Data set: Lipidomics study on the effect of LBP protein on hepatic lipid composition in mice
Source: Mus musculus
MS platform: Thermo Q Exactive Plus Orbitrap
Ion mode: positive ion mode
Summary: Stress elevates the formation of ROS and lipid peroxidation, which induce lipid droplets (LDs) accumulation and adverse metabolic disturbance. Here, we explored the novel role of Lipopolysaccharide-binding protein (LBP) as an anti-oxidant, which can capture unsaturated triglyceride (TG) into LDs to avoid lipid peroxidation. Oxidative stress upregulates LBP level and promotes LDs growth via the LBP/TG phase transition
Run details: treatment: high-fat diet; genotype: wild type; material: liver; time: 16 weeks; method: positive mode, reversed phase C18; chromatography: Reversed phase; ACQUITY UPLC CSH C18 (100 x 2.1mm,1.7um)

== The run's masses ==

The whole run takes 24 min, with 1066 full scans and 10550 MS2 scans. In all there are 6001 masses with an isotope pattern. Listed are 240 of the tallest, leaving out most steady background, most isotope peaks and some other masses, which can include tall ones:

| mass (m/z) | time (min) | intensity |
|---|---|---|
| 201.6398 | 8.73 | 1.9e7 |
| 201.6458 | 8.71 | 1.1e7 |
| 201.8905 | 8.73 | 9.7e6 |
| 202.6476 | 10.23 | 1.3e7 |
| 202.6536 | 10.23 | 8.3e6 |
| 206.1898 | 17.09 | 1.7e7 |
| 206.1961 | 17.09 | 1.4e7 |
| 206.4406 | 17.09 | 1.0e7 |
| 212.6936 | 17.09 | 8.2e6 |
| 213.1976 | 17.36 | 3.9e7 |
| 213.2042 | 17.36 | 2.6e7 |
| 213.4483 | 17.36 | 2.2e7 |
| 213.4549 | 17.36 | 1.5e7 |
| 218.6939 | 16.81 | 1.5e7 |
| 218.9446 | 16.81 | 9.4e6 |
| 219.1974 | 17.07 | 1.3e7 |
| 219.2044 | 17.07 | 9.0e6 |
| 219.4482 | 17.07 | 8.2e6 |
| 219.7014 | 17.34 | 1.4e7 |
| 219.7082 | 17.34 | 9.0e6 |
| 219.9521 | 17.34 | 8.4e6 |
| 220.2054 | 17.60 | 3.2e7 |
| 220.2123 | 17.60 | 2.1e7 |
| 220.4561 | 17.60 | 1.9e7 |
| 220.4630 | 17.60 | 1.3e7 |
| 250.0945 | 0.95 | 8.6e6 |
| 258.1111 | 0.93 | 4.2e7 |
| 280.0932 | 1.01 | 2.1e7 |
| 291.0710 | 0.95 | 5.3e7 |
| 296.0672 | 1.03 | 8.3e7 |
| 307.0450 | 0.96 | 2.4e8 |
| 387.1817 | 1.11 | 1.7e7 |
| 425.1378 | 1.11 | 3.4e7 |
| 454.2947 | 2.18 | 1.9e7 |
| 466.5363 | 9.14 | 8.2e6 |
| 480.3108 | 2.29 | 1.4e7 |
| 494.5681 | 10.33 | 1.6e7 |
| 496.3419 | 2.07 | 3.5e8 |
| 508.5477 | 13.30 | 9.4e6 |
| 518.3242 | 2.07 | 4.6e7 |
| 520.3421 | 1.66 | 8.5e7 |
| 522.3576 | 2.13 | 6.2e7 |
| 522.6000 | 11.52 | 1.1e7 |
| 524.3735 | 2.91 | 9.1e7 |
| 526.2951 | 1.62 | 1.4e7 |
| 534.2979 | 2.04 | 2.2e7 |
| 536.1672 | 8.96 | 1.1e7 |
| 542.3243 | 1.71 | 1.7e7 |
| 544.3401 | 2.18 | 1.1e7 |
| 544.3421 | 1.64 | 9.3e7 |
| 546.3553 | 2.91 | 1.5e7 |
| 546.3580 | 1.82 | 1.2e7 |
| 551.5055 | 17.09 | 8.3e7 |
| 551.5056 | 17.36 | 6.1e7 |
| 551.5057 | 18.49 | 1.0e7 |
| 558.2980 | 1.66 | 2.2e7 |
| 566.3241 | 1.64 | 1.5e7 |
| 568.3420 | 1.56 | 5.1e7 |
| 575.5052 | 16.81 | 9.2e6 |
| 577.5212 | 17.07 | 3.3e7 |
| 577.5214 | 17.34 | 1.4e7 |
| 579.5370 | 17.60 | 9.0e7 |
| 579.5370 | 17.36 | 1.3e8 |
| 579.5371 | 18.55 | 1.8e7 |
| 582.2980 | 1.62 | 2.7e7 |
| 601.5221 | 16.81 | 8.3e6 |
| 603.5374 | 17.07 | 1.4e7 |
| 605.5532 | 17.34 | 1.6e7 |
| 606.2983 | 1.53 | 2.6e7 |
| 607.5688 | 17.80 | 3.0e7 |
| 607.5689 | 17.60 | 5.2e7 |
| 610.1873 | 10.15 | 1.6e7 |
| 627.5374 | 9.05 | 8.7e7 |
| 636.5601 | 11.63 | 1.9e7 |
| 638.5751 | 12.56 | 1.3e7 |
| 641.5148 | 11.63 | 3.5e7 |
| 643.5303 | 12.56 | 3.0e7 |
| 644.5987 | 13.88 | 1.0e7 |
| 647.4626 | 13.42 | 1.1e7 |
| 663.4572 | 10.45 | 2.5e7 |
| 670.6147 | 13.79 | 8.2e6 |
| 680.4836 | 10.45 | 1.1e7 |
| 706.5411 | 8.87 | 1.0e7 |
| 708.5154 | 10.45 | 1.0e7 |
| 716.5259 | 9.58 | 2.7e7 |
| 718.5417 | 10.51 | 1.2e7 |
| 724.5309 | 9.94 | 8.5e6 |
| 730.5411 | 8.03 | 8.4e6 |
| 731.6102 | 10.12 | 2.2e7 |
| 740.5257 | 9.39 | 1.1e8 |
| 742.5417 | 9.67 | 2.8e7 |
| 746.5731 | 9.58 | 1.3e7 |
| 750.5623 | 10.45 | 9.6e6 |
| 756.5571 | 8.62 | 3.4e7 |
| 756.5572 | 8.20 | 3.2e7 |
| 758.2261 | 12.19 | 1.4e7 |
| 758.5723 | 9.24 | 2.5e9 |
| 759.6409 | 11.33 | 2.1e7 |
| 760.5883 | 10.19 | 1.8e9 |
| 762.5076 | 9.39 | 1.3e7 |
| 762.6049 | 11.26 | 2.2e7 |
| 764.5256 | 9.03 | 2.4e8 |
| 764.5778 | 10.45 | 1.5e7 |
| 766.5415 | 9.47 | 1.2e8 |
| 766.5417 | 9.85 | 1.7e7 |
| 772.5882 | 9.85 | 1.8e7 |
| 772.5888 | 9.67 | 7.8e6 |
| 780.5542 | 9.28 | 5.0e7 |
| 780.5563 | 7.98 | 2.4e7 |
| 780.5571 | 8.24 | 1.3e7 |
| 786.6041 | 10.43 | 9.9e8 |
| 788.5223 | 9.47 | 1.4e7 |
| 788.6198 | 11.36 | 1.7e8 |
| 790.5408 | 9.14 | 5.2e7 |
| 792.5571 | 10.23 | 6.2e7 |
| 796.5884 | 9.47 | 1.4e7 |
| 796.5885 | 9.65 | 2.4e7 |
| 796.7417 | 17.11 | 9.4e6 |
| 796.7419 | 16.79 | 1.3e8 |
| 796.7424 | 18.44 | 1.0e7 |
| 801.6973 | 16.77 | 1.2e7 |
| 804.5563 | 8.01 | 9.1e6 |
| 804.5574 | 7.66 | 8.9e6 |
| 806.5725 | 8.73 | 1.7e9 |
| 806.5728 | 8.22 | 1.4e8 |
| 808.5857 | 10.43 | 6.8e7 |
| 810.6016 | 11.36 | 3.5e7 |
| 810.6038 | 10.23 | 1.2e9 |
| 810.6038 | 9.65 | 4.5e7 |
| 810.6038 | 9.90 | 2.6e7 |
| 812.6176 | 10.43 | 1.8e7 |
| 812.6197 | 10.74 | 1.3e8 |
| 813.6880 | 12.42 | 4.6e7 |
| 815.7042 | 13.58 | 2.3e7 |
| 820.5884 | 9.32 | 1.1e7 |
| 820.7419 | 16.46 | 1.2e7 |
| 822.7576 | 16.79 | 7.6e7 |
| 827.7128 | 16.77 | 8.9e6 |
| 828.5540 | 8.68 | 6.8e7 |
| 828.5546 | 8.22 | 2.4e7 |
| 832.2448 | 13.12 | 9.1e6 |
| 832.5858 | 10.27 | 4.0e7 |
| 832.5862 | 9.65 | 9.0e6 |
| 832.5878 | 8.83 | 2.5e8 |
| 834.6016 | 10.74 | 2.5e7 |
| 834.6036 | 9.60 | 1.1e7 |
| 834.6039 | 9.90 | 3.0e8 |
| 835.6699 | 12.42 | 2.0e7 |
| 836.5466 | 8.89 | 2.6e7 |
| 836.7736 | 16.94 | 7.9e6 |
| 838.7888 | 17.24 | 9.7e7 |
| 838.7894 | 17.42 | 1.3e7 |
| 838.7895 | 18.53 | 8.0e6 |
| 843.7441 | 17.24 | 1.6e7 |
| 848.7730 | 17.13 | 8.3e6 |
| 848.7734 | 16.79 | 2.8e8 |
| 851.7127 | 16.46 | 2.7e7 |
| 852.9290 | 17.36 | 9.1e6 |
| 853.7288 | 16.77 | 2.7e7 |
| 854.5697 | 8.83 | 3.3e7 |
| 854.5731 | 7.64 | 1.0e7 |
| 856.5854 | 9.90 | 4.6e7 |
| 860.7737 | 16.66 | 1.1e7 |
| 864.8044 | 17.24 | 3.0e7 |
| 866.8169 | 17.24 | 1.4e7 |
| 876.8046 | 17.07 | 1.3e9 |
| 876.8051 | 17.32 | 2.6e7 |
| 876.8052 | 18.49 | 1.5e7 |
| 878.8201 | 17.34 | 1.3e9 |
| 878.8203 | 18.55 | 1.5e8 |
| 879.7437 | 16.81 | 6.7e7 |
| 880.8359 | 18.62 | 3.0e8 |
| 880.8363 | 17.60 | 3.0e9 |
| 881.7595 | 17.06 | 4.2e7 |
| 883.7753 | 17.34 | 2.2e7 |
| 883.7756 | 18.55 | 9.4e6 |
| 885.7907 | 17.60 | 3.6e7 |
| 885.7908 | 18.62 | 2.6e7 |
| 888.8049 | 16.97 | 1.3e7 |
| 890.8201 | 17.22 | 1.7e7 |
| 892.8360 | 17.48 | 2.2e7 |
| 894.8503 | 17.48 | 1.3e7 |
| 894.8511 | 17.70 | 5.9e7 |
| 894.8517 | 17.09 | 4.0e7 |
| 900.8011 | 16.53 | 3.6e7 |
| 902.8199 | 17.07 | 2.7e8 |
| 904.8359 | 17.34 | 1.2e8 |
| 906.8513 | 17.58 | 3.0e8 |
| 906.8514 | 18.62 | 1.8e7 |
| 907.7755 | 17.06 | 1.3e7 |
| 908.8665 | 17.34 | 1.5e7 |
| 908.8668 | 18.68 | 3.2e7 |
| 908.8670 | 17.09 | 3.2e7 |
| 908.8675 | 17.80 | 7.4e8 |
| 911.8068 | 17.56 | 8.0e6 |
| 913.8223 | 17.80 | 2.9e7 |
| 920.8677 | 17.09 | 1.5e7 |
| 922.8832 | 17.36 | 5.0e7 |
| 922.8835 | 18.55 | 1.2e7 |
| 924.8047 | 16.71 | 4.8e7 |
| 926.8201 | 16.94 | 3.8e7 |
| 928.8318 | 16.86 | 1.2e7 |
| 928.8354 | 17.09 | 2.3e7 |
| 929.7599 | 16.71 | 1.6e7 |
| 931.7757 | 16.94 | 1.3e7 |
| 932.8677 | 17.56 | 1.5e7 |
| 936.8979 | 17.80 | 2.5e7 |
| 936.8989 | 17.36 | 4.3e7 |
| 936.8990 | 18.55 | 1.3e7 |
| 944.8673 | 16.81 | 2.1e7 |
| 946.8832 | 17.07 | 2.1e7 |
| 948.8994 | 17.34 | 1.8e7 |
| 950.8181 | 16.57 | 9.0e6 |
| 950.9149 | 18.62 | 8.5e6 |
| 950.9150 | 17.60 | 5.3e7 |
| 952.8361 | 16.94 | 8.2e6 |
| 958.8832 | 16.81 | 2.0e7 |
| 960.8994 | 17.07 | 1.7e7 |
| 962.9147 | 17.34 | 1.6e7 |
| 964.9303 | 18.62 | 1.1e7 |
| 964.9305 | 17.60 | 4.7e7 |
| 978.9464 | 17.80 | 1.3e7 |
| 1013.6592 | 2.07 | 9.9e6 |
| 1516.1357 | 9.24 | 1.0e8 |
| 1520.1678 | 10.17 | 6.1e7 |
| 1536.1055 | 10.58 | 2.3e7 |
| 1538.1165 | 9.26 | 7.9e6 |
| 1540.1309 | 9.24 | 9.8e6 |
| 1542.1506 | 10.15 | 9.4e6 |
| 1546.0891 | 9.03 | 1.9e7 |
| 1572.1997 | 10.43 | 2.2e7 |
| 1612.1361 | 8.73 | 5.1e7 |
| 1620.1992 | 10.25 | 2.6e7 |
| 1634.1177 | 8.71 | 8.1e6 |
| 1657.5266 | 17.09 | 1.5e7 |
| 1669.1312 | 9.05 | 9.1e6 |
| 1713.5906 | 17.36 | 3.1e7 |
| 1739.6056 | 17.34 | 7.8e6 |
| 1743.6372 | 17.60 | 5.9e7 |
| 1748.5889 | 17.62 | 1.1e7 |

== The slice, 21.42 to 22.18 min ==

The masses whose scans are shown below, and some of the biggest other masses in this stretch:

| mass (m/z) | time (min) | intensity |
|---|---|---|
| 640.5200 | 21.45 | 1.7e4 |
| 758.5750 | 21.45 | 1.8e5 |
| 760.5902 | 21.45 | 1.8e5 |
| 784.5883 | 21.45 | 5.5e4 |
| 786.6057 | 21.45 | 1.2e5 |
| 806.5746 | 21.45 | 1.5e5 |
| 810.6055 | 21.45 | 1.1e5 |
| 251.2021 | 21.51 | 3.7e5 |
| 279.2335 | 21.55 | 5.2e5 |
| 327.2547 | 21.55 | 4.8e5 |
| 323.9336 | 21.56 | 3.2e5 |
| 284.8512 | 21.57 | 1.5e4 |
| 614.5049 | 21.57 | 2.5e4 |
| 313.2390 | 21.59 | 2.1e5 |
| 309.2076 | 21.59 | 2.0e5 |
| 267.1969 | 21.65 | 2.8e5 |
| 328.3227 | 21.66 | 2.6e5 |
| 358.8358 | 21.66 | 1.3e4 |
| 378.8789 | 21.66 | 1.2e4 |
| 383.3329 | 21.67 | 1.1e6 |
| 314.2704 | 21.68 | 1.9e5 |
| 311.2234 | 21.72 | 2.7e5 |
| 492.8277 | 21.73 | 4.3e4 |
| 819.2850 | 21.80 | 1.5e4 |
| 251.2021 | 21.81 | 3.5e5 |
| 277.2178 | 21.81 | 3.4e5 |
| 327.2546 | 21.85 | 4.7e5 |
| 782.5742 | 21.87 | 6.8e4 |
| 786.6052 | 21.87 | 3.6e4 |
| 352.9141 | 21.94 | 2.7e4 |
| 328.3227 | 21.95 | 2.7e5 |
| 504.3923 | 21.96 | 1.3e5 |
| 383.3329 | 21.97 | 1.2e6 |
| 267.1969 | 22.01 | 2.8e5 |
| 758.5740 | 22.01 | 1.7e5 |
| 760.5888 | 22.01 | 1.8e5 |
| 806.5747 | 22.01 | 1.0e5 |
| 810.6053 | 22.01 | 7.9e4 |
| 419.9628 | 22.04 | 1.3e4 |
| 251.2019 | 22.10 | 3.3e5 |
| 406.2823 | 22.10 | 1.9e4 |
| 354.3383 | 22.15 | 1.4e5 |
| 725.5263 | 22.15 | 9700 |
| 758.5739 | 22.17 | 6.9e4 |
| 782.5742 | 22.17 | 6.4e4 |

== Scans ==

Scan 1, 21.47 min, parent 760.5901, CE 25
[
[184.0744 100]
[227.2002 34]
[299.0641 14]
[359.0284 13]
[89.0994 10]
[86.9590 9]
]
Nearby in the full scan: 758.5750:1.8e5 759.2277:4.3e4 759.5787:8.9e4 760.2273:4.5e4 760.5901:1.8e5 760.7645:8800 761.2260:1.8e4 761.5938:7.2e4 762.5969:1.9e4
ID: PC 34:1, C42H82NO8P, [M+H]+; phosphatidylcholine by its class-specific fragments.
Fragment ions:
  184.0744 C5H15NO4P+

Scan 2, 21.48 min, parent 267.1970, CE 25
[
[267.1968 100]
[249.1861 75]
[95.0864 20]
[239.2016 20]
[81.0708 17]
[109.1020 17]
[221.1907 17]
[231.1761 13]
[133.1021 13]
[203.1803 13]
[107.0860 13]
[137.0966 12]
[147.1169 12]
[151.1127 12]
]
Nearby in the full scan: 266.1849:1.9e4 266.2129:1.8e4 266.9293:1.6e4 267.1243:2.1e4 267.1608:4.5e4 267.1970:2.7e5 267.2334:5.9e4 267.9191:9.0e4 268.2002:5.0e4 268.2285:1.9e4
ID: Level 3: related to FA 18:2;O, with -C2H6 (-30.0470 Da). (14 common, 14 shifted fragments) So [M+H]+ of C16H26O3. The link is tentative.
Fragment ions:
  81.0708 C6H9+ loss of C10H18O3
  95.0864 C7H11+ loss of C9H16O3
  107.0860 C8H11+ loss of C8H16O3
  109.1020 C8H13+ loss of C8H14O3
  133.1021 C10H13+ loss of C6H14O3
  137.0966 C9H13O+ loss of C7H14O2
  151.1127 C10H15O+ loss of C6H12O2
  203.1803 C15H23+ loss of CH2O2 + H2O
  231.1761 C16H23O+ loss of 2 H2O
  249.1861 C16H25O2+ loss of H2O
  267.1968 precursor

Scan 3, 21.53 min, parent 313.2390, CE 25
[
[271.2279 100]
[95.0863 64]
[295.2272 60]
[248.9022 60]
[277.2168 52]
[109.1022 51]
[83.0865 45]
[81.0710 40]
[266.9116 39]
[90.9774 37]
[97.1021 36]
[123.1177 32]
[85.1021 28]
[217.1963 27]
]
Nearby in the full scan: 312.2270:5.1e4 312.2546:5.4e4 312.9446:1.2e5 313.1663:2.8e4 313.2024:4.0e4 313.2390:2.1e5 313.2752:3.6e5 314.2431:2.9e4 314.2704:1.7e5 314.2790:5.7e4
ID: Ion formula C18H33O4+; adduct and structure open.
Fragment ions:
  81.0710 C6H9+
  83.0865 C6H11+
  85.1021 C6H13+
  95.0863 C7H11+
  97.1021 C7H13+
  109.1022 C8H13+
  123.1177 C9H15+ loss of C9H18O4
  217.1963 C16H25+
  271.2279 C16H31O3+ loss of C2H2O

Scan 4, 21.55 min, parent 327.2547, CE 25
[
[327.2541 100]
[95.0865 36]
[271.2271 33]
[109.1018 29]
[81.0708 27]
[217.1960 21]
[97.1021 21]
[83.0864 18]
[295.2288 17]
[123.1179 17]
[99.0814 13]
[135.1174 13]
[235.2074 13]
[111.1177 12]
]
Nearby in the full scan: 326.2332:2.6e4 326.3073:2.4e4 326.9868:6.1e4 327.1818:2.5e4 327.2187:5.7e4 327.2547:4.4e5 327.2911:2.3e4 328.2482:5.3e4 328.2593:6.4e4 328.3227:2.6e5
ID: Ion formula C19H35O4+; adduct and structure open.
Fragment ions:
  81.0708 C6H9+
  83.0864 C6H11+
  95.0865 C7H11+
  97.1021 C7H13+
  99.0814 C6H11O+
  109.1018 C8H13+
  111.1177 C8H15+
  123.1179 C9H15+
  135.1174 C10H15+ loss of C9H20O4
  217.1960 C16H25+
  235.2074 C16H27O+ loss of C3H8O3
  295.2288 C18H31O3+ loss of CH4O
  327.2541 precursor

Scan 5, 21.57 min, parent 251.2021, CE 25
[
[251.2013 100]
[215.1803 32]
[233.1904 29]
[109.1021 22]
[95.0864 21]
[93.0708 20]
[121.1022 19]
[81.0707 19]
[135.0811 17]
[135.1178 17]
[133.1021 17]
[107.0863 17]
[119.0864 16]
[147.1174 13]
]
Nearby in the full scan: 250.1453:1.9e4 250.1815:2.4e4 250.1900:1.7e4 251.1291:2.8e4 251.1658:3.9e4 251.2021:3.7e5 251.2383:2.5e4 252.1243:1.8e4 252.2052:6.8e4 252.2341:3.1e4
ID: Ion formula C16H27O2+; adduct and structure open.
Fragment ions:
  81.0707 C6H9+ loss of C10H18O2
  93.0708 C7H9+ loss of C9H18O2
  95.0864 C7H11+ loss of C9H16O2
  107.0863 C8H11+ loss of C8H16O2
  109.1021 C8H13+ loss of C8H14O2
  119.0864 C9H11+ loss of C7H16O2
  121.1022 C9H13+ loss of C7H14O2
  133.1021 C10H13+ loss of C6H14O2
  135.0811 C9H11O+ loss of C7H16O
  135.1178 C10H15+ loss of C6H12O2
  147.1174 C11H15+ loss of C5H12O2
  215.1803 C16H23+ loss of 2 H2O
  251.2013 precursor

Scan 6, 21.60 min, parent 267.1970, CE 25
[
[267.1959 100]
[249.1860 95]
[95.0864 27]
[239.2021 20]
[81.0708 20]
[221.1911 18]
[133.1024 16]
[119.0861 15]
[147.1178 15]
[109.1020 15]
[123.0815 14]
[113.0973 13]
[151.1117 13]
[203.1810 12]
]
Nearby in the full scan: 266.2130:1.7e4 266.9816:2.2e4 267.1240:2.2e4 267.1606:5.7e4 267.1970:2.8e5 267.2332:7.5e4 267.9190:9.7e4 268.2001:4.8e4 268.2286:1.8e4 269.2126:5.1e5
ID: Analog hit: FA 18:2;O | [M+H]+ | delta -30.0470 | -C2H6. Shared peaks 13, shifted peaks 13. Formula C16H26O3, [M+H]+. The link is tentative.
Fragment ions:
  81.0708 C6H9+ loss of C10H18O3
  95.0864 C7H11+ loss of C9H16O3
  109.1020 C8H13+ loss of C8H14O3
  119.0861 C9H11+ loss of C7H16O3
  123.0815 C8H11O+ loss of C8H16O2
  133.1024 C10H13+ loss of C6H14O3
  147.1178 C11H15+ loss of C5H12O3
  203.1810 C15H23+ loss of CH2O2 + H2O
  221.1911 C15H25O+ loss of CH2O2
  249.1860 C16H25O2+ loss of H2O
  267.1959 precursor

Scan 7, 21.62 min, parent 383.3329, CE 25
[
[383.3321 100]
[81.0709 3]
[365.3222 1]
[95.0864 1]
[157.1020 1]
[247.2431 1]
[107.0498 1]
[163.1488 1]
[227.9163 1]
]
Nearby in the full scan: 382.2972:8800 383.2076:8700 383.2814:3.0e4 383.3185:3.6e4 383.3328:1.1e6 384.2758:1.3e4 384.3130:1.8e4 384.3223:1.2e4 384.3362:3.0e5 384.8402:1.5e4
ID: Ion formula C27H43O+; adduct and structure open. Class: Steroids and steroid derivatives.
Fragment ions:
  81.0709 C6H9+
  95.0864 C7H11+
  107.0498 C7H7O+
  157.1020 C12H13+
  163.1488 C12H19+
  247.2431 C18H31+ loss of C9H12O
  365.3222 C27H41+ loss of H2O
  383.3321 precursor

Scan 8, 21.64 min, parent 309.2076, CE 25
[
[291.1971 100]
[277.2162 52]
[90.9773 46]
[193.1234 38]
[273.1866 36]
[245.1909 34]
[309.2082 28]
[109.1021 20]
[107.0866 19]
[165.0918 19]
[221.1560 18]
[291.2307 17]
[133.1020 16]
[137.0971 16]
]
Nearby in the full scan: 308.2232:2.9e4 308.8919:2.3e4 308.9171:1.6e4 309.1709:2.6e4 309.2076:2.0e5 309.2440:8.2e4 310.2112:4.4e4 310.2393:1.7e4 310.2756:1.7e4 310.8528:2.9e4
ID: Ion formula C18H29O4+; adduct and structure open.
Fragment ions:
  107.0866 C8H11+
  109.1021 C8H13+
  133.1020 C10H13+ loss of C8H16O4
  137.0971 C9H13O+ loss of C9H16O3
  165.0918 C10H13O2+ loss of C8H16O2
  193.1234 C12H17O2+ loss of C6H12O2
  221.1560 C14H21O2+ loss of C4H8O2
  273.1866 C18H25O2+ loss of 2 H2O
  291.1971 C18H27O3+ loss of H2O
  309.2082 precursor

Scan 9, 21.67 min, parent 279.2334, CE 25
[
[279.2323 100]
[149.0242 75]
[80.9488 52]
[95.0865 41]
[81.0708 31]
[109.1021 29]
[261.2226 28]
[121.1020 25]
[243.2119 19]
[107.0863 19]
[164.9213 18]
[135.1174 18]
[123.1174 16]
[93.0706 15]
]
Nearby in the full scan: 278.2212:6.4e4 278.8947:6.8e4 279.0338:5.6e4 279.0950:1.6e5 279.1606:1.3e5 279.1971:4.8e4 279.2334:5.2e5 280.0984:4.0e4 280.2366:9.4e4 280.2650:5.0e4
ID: Ion formula C18H31O2+; adduct and structure open.
Fragment ions:
  81.0708 C6H9+ loss of C12H22O2
  93.0706 C7H9+ loss of C11H22O2
  95.0865 C7H11+ loss of C11H20O2
  107.0863 C8H11+ loss of C10H20O2
  109.1021 C8H13+ loss of C10H18O2
  121.1020 C9H13+ loss of C9H18O2
  123.1174 C9H15+ loss of C9H16O2
  135.1174 C10H15+ loss of C8H16O2
  243.2119 C18H27+ loss of 2 H2O
  261.2226 C18H29O+ loss of H2O
  279.2323 precursor

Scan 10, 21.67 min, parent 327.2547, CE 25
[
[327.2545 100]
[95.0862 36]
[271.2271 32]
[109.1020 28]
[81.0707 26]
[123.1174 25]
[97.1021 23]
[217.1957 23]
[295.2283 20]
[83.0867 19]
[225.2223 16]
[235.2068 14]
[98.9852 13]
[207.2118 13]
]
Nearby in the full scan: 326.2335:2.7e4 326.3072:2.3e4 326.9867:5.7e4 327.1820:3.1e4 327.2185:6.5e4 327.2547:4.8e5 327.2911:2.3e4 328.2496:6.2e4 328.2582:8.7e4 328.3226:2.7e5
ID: Ion formula C19H35O4+; adduct and structure open.
Fragment ions:
  81.0707 C6H9+
  83.0867 C6H11+
  95.0862 C7H11+
  97.1021 C7H13+
  109.1020 C8H13+
  123.1174 C9H15+
  207.2118 C15H27+ loss of C4H8O4
  225.2223 C15H29O+ loss of C4H6O3
  235.2068 C16H27O+ loss of C3H8O3
  295.2283 C18H31O3+ loss of CH4O
  327.2545 precursor

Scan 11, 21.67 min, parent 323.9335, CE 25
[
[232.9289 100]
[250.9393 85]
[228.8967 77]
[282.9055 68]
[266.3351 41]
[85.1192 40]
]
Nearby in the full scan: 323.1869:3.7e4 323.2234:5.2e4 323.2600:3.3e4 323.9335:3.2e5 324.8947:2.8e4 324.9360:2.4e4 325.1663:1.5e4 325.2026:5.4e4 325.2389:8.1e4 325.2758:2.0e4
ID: Reads as inorganic or metal-containing ion.

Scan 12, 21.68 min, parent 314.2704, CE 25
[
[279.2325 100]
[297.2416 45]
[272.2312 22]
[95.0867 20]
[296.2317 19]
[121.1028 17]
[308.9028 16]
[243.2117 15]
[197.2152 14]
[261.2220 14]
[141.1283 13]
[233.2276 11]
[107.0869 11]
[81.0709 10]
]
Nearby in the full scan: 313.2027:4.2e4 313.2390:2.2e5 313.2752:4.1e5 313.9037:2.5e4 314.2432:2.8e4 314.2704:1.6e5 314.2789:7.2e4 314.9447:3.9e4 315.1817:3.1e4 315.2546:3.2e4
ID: By mass alone: 141.1283 C9H17O+, 107.0869 C8H11+, 95.0867 C7H11+, 81.0709 C6H9+. The spectrum may be mixed.

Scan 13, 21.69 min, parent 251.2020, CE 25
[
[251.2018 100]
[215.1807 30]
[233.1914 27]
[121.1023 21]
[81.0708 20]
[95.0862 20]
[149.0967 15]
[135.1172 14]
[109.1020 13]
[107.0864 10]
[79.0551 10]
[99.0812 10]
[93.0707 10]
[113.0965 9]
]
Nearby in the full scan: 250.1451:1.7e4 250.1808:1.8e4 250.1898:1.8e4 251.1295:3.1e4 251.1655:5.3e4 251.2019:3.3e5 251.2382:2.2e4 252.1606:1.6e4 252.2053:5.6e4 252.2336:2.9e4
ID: Ion formula C16H27O2+; adduct and structure open.
Fragment ions:
  79.0551 C6H7+ loss of C10H20O2
  81.0708 C6H9+ loss of C10H18O2
  93.0707 C7H9+ loss of C9H18O2
  95.0862 C7H11+ loss of C9H16O2
  99.0812 C6H11O+ loss of C10H16O
  107.0864 C8H11+ loss of C8H16O2
  109.1020 C8H13+ loss of C8H14O2
  113.0965 C7H13O+ loss of C9H14O
  121.1023 C9H13+ loss of C7H14O2
  135.1172 C10H15+ loss of C6H12O2
  149.0967 C10H13O+ loss of C6H14O
  215.1807 C16H23+ loss of 2 H2O
  233.1914 C16H25O+ loss of H2O
  251.2018 precursor

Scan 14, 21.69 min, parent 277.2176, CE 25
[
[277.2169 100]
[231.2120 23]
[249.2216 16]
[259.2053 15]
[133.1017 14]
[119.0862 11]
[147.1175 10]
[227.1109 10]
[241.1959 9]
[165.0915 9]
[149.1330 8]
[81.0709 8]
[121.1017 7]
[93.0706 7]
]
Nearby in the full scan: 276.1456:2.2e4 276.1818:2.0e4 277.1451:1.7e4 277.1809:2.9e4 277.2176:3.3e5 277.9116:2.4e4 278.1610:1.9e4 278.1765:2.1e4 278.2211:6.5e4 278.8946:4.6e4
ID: Ion formula C18H29O2+; adduct and structure open.
Fragment ions:
  81.0709 C6H9+ loss of C12H20O2
  93.0706 C7H9+ loss of C11H20O2
  119.0862 C9H11+ loss of C9H18O2
  121.1017 C9H13+ loss of C9H16O2
  133.1017 C10H13+ loss of C8H16O2
  147.1175 C11H15+ loss of C7H14O2
  149.1330 C11H17+ loss of C7H12O2
  165.0915 C10H13O2+ loss of C8H16
  231.2120 C17H27+ loss of CH2O2
  277.2169 precursor

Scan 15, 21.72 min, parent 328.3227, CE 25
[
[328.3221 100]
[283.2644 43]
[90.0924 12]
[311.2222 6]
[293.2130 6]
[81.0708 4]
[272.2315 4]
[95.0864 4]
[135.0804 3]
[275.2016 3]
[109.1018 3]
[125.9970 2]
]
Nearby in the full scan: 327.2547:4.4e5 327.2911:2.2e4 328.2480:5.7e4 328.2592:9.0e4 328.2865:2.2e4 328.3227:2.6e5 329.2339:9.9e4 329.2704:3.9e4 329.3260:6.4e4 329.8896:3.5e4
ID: Ion formula C20H42NO2+; adduct and structure open.
Candidates for C20H41NO2 [M+H]+, with the chance of each:
  2-(dimethylamino)ethyl hexadecanoate, CCCCCCCCCCCCCCCC(=O)OCCN(C)C: 25%
  1-(dimethylamino)ethyl hexadecanoate, CCCCCCCCCCCCCCCC(=O)OC(C)N(C)C: 7%
  N-ethyl-N-(2-hydroxyethyl)hexadecanamide, CCCCCCCCCCCCCCCC(=O)N(CC)CCO: 6%
  other: 62%
Fragment ions:
  81.0708 C6H9+
  90.0924 C4H12NO+
  95.0864 C7H11+
  109.1018 C8H13+
  283.2644 C18H35O2+ loss of C2H7N
  328.3221 precursor

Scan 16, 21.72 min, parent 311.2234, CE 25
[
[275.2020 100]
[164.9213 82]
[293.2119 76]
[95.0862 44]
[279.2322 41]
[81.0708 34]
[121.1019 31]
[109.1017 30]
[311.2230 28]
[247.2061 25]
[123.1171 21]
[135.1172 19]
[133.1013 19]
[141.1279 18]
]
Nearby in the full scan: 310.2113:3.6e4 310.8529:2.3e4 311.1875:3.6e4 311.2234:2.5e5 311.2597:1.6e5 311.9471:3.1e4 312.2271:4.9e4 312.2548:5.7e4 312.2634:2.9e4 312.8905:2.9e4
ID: Ion formula C18H31O4+; adduct and structure open.
Fragment ions:
  81.0708 C6H9+
  95.0862 C7H11+
  109.1017 C8H13+
  121.1019 C9H13+ loss of C9H18O4
  123.1171 C9H15+ loss of C9H16O4
  133.1013 C10H13+ loss of C8H18O4
  135.1172 C10H15+ loss of C8H16O4
  141.1279 C9H17O+ loss of C9H14O3
  275.2020 C18H27O2+ loss of 2 H2O
  311.2230 precursor

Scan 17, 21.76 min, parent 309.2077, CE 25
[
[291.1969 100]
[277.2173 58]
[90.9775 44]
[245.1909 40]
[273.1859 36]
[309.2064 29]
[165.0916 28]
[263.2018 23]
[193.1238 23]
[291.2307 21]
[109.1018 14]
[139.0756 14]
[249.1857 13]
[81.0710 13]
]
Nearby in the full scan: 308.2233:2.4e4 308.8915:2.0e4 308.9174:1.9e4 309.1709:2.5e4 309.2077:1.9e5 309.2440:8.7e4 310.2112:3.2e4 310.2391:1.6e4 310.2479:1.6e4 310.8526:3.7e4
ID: Ion formula C18H29O4+; adduct and structure open.
Fragment ions:
  81.0710 C6H9+
  109.1018 C8H13+
  139.0756 C8H11O2+ loss of C10H18O2
  165.0916 C10H13O2+ loss of C8H16O2
  193.1238 C12H17O2+ loss of C6H12O2
  263.2018 C17H27O2+ loss of CH2O2
  291.1969 C18H27O3+ loss of H2O
  309.2064 precursor

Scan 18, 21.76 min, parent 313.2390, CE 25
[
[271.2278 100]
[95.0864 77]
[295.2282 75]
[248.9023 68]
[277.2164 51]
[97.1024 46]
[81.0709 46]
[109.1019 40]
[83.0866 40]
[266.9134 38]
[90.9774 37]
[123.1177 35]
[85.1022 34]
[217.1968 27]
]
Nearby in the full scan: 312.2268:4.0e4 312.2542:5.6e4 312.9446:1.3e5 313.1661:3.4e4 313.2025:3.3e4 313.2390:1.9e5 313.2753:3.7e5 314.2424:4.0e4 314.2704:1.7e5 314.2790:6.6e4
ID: Ion formula C18H33O4+; adduct and structure open.
Fragment ions:
  81.0709 C6H9+
  83.0866 C6H11+
  85.1022 C6H13+
  95.0864 C7H11+
  97.1024 C7H13+
  109.1019 C8H13+
  123.1177 C9H15+ loss of C9H18O4
  217.1968 C16H25+
  271.2278 C16H31O3+ loss of C2H2O
  295.2282 C18H31O3+ loss of H2O

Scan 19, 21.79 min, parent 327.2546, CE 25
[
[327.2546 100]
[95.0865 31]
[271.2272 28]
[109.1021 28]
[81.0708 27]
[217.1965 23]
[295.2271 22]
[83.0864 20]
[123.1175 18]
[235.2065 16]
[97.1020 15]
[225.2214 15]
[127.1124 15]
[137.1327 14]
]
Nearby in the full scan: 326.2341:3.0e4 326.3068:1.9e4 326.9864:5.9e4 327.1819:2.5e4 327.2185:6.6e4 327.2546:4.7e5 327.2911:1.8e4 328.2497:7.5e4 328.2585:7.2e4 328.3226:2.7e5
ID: Ion formula C19H35O4+; adduct and structure open.
Fragment ions:
  81.0708 C6H9+
  83.0864 C6H11+
  95.0865 C7H11+
  97.1020 C7H13+
  109.1021 C8H13+
  123.1175 C9H15+
  127.1124 C8H15O+
  137.1327 C10H17+ loss of C9H18O4
  217.1965 C16H25+
  327.2546 precursor

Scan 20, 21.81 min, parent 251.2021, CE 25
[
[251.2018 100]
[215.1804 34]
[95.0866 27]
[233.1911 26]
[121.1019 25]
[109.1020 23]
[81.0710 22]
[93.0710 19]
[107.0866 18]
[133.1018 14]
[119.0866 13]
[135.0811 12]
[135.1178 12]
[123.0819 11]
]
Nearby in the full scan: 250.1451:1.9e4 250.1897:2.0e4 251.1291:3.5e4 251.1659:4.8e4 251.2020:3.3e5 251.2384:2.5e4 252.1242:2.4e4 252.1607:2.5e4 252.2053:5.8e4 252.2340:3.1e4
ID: Ion formula C16H27O2+; adduct and structure open.
Fragment ions:
  81.0710 C6H9+ loss of C10H18O2
  93.0710 C7H9+ loss of C9H18O2
  95.0866 C7H11+ loss of C9H16O2
  107.0866 C8H11+ loss of C8H16O2
  109.1020 C8H13+ loss of C8H14O2
  119.0866 C9H11+ loss of C7H16O2
  121.1019 C9H13+ loss of C7H14O2
  123.0819 C8H11O+ loss of C8H16O
  133.1018 C10H13+ loss of C6H14O2
  135.0811 C9H11O+ loss of C7H16O
  135.1178 C10H15+ loss of C6H12O2
  215.1804 C16H23+ loss of 2 H2O
  233.1911 C16H25O+ loss of H2O
  251.2018 precursor

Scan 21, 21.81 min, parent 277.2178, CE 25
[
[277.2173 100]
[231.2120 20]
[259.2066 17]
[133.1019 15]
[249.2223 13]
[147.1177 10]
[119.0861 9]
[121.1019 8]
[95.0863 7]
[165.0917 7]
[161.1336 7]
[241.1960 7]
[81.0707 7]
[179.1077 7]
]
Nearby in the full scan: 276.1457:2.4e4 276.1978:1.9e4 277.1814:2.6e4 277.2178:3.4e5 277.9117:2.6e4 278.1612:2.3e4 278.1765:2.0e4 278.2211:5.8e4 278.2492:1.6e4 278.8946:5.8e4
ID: Ion formula C18H29O2+; adduct and structure open.
Fragment ions:
  81.0707 C6H9+ loss of C12H20O2
  95.0863 C7H11+ loss of C11H18O2
  119.0861 C9H11+ loss of C9H18O2
  121.1019 C9H13+ loss of C9H16O2
  133.1019 C10H13+ loss of C8H16O2
  147.1177 C11H15+ loss of C7H14O2
  161.1336 C12H17+ loss of C6H12O2
  165.0917 C10H13O2+ loss of C8H16
  179.1077 C11H15O2+ loss of C7H14
  231.2120 C17H27+ loss of CH2O2
  277.2173 precursor

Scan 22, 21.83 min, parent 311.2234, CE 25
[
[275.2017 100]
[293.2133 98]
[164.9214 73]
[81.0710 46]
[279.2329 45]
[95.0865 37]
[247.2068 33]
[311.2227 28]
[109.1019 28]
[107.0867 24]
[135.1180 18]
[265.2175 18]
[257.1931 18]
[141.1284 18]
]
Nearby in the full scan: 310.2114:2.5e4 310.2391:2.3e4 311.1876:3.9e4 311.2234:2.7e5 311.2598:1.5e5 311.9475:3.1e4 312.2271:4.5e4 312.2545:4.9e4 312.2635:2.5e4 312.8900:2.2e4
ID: Ion formula C18H31O4+; adduct and structure open.
Fragment ions:
  81.0710 C6H9+
  95.0865 C7H11+
  107.0867 C8H11+
  109.1019 C8H13+
  135.1180 C10H15+ loss of C8H16O4
  141.1284 C9H17O+ loss of C9H14O3
  247.2068 C17H27O+ loss of CH2O2 + H2O
  265.2175 C17H29O2+ loss of CH2O2
  275.2017 C18H27O2+ loss of 2 H2O
  293.2133 C18H29O3+ loss of H2O
  311.2227 precursor

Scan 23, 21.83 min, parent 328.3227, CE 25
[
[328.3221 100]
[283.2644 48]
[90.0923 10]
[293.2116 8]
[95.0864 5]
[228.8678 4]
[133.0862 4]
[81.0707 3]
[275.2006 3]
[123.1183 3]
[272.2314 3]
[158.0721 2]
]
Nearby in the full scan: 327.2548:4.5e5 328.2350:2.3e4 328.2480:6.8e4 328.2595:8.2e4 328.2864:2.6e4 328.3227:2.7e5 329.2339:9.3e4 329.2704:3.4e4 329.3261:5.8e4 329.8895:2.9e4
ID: Ion formula C20H42NO2+; adduct and structure open.
Candidates for C20H41NO2 [M+H]+, with the chance of each:
  2-(dimethylamino)ethyl hexadecanoate, CCCCCCCCCCCCCCCC(=O)OCCN(C)C: 25%
  1-(dimethylamino)ethyl hexadecanoate, CCCCCCCCCCCCCCCC(=O)OC(C)N(C)C: 7%
  N-ethyl-N-(2-hydroxyethyl)hexadecanamide, CCCCCCCCCCCCCCCC(=O)N(CC)CCO: 6%
  other: 62%
Fragment ions:
  81.0707 C6H9+
  90.0923 C4H12NO+
  95.0864 C7H11+
  123.1183 C9H15+
  283.2644 C18H35O2+ loss of C2H7N
  328.3221 precursor

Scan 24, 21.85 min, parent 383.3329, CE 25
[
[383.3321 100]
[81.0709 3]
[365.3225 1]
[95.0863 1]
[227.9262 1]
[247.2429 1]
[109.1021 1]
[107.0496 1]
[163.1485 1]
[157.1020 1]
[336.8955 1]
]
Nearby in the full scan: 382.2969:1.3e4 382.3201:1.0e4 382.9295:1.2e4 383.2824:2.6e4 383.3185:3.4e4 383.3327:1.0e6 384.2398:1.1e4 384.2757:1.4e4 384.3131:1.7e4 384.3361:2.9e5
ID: Ion formula C27H43O+; adduct and structure open.
Fragment ions:
  81.0709 C6H9+
  95.0863 C7H11+
  107.0496 C7H7O+
  109.1021 C8H13+
  157.1020 C12H13+
  163.1485 C12H19+
  365.3225 C27H41+ loss of H2O
  383.3321 precursor

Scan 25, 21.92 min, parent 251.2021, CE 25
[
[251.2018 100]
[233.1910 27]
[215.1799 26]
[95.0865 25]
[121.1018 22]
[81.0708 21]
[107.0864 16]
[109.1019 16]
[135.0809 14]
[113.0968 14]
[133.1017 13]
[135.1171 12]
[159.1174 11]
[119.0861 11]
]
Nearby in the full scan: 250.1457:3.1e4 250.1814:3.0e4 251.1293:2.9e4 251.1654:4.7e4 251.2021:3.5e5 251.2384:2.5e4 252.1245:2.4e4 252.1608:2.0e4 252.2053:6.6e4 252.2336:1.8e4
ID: Ion formula C16H27O2+; adduct and structure open.
Fragment ions:
  81.0708 C6H9+ loss of C10H18O2
  95.0865 C7H11+ loss of C9H16O2
  107.0864 C8H11+ loss of C8H16O2
  109.1019 C8H13+ loss of C8H14O2
  113.0968 C7H13O+ loss of C9H14O
  119.0861 C9H11+ loss of C7H16O2
  121.1018 C9H13+ loss of C7H14O2
  133.1017 C10H13+ loss of C6H14O2
  135.0809 C9H11O+ loss of C7H16O
  135.1171 C10H15+ loss of C6H12O2
  233.1910 C16H25O+ loss of H2O
  251.2018 precursor

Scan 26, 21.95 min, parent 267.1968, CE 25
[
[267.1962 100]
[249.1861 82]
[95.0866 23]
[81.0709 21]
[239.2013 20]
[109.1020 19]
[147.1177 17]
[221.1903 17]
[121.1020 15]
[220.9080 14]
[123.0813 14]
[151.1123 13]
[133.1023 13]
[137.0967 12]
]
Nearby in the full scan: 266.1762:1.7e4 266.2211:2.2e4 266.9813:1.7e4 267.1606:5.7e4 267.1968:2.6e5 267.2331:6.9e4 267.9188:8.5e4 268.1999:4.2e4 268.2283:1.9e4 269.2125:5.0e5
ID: Ion formula C16H27O3+; adduct and structure open.
Fragment ions:
  81.0709 C6H9+ loss of C10H18O3
  95.0866 C7H11+ loss of C9H16O3
  109.1020 C8H13+ loss of C8H14O3
  121.1020 C9H13+ loss of C7H14O3
  123.0813 C8H11O+ loss of C8H16O2
  133.1023 C10H13+ loss of C6H14O3
  137.0967 C9H13O+ loss of C7H14O2
  147.1177 C11H15+ loss of C5H12O3
  151.1123 C10H15O+ loss of C6H12O2
  249.1861 C16H25O2+ loss of H2O
  267.1962 precursor

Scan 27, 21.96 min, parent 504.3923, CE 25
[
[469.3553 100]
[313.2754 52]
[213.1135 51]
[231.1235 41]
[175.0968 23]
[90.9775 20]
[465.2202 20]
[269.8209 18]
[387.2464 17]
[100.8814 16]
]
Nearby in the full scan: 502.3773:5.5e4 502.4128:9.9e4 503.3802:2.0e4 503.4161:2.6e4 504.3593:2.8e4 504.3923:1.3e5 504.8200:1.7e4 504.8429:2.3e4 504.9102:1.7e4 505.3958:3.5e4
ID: Likely formula C27H50O7 ([M+NH4]+, ion C27H54NO7+).
Fragment ions:
  213.1135 C11H17O4+
  313.2754 C19H37O3+ loss of C8H17NO4
  469.3553 C27H49O6+ loss of H2O + NH3

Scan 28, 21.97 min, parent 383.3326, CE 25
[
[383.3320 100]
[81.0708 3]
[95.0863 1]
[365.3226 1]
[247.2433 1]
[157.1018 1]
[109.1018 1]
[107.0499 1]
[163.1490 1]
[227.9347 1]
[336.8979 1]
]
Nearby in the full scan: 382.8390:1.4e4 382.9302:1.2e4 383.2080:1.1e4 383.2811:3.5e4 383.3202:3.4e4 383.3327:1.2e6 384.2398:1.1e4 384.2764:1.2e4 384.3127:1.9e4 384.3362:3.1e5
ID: Ion formula C27H43O+; adduct and structure open.
Fragment ions:
  81.0708 C6H9+
  95.0863 C7H11+
  107.0499 C7H7O+
  109.1018 C8H13+
  157.1018 C12H13+
  163.1490 C12H19+
  247.2433 C18H31+ loss of C9H12O
  365.3226 C27H41+ loss of H2O
  383.3320 precursor

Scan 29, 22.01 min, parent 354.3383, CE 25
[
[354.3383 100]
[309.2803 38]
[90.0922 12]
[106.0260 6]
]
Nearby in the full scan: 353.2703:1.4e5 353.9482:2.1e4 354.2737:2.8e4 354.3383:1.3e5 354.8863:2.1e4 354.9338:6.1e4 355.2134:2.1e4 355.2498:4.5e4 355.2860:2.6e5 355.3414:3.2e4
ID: Ion formula C22H44NO2+; adduct and structure open.
Fragment ions:
  90.0922 C4H12NO+
  309.2803 C20H37O2+ loss of C2H7N
  354.3383 precursor

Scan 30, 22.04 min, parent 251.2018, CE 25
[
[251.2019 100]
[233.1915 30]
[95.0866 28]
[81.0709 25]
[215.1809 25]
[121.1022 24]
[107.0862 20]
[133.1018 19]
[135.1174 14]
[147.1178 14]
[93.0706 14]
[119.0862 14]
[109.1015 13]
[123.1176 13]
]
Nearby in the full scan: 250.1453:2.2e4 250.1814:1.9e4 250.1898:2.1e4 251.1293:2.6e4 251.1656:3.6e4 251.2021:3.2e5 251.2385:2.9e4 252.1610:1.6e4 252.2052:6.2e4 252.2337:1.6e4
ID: Ion formula C16H27O2+; adduct and structure open.
Fragment ions:
  81.0709 C6H9+ loss of C10H18O2
  93.0706 C7H9+ loss of C9H18O2
  95.0866 C7H11+ loss of C9H16O2
  107.0862 C8H11+ loss of C8H16O2
  109.1015 C8H13+ loss of C8H14O2
  119.0862 C9H11+ loss of C7H16O2
  121.1022 C9H13+ loss of C7H14O2
  123.1176 C9H15+ loss of C7H12O2
  133.1018 C10H13+ loss of C6H14O2
  135.1174 C10H15+ loss of C6H12O2
  147.1178 C11H15+ loss of C5H12O2
  215.1809 C16H23+ loss of 2 H2O
  233.1915 C16H25O+ loss of H2O
  251.2019 precursor

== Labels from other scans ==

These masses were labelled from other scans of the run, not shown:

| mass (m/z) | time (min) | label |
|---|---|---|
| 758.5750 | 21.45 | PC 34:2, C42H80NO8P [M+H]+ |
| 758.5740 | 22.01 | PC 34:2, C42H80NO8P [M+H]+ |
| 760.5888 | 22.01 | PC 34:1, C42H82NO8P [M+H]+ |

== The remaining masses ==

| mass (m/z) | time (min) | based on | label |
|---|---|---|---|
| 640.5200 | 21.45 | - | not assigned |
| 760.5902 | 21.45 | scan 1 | PC 34:1, C42H82NO8P [M+H]+ |
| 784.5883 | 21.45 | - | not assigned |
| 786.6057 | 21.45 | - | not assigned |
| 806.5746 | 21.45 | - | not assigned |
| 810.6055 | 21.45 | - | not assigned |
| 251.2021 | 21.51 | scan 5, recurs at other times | C16H27O2+ (perhaps background, or a peak's tail) |
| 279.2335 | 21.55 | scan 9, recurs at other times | C18H31O2+ (perhaps background, or a peak's tail) |
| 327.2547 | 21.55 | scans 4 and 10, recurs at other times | C19H35O4+ (perhaps background, or a peak's tail) |
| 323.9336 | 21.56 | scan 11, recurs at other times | probably an inorganic or metal-containing ion (perhaps background, or a peak's tail) |
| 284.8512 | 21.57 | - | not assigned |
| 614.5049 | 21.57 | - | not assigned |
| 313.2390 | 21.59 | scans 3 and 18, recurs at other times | C18H33O4+ (perhaps background, or a peak's tail) |
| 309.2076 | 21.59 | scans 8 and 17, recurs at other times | C18H29O4+ (perhaps background, or a peak's tail) |
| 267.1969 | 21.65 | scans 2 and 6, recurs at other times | probably C16H26O3 [M+H]+ (perhaps background, or a peak's tail) |
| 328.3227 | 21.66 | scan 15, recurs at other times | C20H42NO2+ (perhaps background, or a peak's tail) |
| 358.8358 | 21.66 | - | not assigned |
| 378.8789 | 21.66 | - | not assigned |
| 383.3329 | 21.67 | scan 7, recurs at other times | C27H43O+ (perhaps background, or a peak's tail) |
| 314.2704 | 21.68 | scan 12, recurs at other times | not assigned (perhaps background, or a peak's tail) |
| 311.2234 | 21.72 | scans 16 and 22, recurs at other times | C18H31O4+ (perhaps background, or a peak's tail) |
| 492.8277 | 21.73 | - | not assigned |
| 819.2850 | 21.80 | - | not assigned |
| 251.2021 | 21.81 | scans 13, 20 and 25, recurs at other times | C16H27O2+ (perhaps background, or a peak's tail) |
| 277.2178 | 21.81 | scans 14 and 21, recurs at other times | C18H29O2+ (perhaps background, or a peak's tail) |
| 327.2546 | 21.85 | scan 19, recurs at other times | C19H35O4+ (perhaps background, or a peak's tail) |
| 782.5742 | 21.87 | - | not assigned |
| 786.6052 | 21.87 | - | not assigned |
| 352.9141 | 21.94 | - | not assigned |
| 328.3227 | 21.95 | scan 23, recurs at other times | C20H42NO2+ (perhaps background, or a peak's tail) |
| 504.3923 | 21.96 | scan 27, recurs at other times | probably C27H50O7 [M+NH4]+ (perhaps background, or a peak's tail) |
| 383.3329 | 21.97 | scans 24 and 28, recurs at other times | C27H43O+ (perhaps background, or a peak's tail) |
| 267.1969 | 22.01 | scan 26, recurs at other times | C16H27O3+ (perhaps background, or a peak's tail) |
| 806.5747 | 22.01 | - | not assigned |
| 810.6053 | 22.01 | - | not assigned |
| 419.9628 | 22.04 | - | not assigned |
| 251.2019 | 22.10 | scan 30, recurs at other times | C16H27O2+ (perhaps background, or a peak's tail) |
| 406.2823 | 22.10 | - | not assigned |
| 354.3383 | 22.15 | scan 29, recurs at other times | C22H44NO2+ (perhaps background, or a peak's tail) |
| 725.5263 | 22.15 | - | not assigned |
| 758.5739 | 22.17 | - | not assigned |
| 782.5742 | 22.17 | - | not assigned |